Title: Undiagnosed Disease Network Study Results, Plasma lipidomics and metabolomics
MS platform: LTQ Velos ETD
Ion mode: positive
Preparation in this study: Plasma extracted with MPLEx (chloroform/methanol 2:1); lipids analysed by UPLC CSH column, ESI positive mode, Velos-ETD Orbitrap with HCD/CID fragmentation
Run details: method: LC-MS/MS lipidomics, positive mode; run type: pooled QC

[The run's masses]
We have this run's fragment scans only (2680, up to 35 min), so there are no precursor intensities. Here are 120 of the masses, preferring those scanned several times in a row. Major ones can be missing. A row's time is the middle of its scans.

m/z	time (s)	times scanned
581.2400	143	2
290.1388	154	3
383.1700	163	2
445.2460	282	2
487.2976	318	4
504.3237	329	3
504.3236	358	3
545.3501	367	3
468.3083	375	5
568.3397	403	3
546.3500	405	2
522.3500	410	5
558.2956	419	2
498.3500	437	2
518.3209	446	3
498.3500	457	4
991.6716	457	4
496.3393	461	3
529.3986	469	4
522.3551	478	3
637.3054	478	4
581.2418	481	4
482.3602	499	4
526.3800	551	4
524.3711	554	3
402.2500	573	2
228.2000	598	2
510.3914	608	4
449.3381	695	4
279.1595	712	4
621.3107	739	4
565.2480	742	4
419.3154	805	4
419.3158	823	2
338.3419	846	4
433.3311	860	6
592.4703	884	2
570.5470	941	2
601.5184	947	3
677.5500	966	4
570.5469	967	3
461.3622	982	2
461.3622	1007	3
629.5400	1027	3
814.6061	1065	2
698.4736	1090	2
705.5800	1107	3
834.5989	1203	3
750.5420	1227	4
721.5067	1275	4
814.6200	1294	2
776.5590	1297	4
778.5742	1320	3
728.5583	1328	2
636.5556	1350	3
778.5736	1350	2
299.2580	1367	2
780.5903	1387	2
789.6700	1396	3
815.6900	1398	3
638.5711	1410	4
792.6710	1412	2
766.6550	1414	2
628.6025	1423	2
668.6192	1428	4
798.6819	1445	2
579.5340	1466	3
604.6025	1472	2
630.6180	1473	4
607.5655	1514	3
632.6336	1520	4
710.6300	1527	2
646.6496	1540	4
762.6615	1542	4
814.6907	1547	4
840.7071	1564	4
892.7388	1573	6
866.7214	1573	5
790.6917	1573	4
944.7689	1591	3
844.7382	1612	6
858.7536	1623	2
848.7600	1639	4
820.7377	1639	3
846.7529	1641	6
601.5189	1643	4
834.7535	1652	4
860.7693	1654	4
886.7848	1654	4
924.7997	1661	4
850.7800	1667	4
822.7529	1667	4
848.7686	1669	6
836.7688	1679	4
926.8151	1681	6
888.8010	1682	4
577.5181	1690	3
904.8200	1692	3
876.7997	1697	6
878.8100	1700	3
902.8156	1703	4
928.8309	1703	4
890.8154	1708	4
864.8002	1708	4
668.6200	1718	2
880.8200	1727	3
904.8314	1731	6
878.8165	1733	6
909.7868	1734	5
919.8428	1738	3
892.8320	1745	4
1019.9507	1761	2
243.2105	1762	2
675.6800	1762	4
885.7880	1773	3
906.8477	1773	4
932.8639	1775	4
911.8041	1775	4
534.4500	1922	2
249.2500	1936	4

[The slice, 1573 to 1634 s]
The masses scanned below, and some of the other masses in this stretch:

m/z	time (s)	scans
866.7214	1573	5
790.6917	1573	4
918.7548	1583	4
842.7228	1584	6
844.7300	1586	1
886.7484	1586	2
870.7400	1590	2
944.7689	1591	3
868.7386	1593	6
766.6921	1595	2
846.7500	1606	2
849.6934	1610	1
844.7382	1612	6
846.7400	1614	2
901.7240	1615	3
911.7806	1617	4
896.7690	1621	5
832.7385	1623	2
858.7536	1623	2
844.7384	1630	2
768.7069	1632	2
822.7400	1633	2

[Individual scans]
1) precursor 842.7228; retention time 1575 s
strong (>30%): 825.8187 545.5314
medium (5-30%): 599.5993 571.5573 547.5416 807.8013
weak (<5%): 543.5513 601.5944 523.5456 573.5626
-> Composition C53H96NO6+; not identified further. A better scan would help confirm this. Some main peaks are unassigned, so the spectrum may be mixed.

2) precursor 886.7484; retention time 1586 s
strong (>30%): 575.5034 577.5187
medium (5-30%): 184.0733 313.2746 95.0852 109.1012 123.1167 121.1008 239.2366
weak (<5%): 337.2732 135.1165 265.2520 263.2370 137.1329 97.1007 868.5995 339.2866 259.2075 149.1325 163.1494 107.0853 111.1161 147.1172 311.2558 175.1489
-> Ion C55H100NO7+, likely [M+NH4]+ of C55H96O7; structure open. Estimated probability 0.88.
Peak assignments: 95.0852 C7H11+ | 109.1012 C8H13+ | 121.1008 C9H13+ | 123.1167 C9H15+ | 135.1165 C10H15+ | 239.2366 C16H31O+ | 313.2746 C19H37O3+ | 337.2732 C21H37O3+ | 575.5034 C37H67O4+ | 577.5187 C37H69O4+

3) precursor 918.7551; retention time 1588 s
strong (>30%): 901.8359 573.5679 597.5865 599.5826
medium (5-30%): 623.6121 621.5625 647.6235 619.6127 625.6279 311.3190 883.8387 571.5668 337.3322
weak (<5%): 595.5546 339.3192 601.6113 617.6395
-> Composition C59H100NO6+; not identified further. A better scan would help confirm this.

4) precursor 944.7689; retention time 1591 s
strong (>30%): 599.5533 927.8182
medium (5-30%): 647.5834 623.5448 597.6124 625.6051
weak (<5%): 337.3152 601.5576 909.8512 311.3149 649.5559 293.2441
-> Best ion formula, uncertain: C61H102NO6+. Estimated probability 0.82.
Peak assignments: 599.5533 C44H71+ | 623.5448 C45H69N+• | 647.5834 C41H77NO4+•

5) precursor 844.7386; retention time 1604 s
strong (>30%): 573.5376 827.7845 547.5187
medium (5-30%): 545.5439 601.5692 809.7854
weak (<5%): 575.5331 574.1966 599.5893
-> Best ion formula, uncertain: C53H98NO6+. A better scan would help confirm this.

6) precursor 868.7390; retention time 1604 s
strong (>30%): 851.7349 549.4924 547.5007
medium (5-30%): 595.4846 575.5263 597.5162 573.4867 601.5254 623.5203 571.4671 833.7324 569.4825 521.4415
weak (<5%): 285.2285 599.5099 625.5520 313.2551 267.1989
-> Best ion formula, uncertain: C55H98NO6+. Estimated probability 0.88.
Peak assignments: 549.4924 C38H63NO+• | 573.4867 C37H65O4+ | 575.5263 C34H71O6+ | 851.7349 C55H97NO5+•

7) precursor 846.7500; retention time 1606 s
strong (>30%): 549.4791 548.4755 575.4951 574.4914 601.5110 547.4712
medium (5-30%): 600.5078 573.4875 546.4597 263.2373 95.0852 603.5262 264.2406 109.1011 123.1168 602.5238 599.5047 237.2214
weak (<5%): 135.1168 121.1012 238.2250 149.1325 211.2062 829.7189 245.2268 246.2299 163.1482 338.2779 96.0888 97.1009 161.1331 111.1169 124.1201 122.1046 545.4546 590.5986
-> Best ion formula, uncertain: C53H100NO6+. A better scan would help confirm this.

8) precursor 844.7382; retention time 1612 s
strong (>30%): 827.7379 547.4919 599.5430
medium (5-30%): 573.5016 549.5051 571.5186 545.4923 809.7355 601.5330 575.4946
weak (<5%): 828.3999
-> Best ion formula, uncertain: C53H98NO6+. Estimated probability 0.86.
Peak assignments: 545.4923 C36H65O3+ | 547.4919 C32H67O6+ | 827.7379 C53H97NO5+•

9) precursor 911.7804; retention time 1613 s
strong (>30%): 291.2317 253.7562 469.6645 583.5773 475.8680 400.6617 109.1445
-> Best ion formula, uncertain: C57H103N2O6+. Another ion of the same compound would help confirm this.

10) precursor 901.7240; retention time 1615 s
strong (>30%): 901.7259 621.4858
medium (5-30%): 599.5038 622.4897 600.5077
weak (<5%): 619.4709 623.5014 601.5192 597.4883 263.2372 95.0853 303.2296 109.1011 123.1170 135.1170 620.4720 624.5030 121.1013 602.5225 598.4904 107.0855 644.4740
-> Best ion formula, uncertain: C57H98NaO6+.
Peak assignments: 95.0853 C7H11+ | 109.1011 C8H13+ | 263.2372 C18H31O+ | 303.2296 C18H32NaO2+ | 597.4883 C39H65O4+ | 599.5038 C39H67O4+ | 601.5192 C39H69O4+ | 901.7259 C57H98NaO6+ (precursor)

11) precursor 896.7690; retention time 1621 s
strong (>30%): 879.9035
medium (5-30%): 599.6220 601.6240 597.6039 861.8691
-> Best ion formula, uncertain: C57H102NO6+. Some main peaks are unassigned, so the spectrum may be mixed.

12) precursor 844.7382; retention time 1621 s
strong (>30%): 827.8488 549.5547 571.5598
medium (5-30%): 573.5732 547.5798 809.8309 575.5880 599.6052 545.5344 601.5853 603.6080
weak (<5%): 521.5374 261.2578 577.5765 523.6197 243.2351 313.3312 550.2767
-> Best ion formula, uncertain: C53H98NO6+. Some main peaks are unassigned, so the spectrum may be mixed.

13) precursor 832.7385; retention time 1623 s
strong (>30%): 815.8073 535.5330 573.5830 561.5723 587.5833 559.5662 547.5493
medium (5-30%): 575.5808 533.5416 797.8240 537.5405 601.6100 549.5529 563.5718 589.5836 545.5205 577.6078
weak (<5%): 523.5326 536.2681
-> Best ion formula, uncertain: C52H98NO6+.

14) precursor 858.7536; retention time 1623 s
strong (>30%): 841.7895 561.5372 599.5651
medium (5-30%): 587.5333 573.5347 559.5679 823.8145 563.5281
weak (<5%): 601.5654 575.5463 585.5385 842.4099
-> Composition C54H100NO6+; not identified further. A better scan would help confirm this. Some main peaks are unassigned, so the spectrum may be mixed.

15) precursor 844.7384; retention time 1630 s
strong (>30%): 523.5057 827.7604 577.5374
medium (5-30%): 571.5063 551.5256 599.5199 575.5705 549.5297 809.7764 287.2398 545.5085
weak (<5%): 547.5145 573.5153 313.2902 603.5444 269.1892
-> Composition C53H98NO6+; not identified further. A better scan would help confirm this.

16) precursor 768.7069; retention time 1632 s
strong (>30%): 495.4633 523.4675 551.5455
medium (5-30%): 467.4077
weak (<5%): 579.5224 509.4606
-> Best ion formula, uncertain: C47H94NO6+.

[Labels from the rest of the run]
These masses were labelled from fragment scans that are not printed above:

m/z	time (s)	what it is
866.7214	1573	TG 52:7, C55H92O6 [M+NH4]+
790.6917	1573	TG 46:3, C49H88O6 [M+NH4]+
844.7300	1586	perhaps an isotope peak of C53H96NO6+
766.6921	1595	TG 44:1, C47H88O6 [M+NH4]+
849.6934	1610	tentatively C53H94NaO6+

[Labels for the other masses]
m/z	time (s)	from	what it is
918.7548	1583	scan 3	probably C59H100NO6+
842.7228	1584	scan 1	probably C53H96NO6+ (the spectrum may be mixed)
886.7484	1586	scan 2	probably C55H96O7 [M+NH4]+
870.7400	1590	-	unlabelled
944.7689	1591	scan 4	tentatively C61H102NO6+
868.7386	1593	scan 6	tentatively C55H98NO6+
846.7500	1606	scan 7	tentatively C53H100NO6+
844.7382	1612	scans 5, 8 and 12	tentatively C53H98NO6+
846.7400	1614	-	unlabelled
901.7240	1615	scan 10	tentatively C57H98NaO6+
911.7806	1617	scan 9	tentatively C57H103N2O6+
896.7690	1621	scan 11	tentatively C57H102NO6+ (the spectrum may be mixed)
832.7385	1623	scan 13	tentatively C52H98NO6+
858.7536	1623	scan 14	probably C54H100NO6+ (the spectrum may be mixed)
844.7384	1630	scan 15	probably C53H98NO6+
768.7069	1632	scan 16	tentatively C47H94NO6+
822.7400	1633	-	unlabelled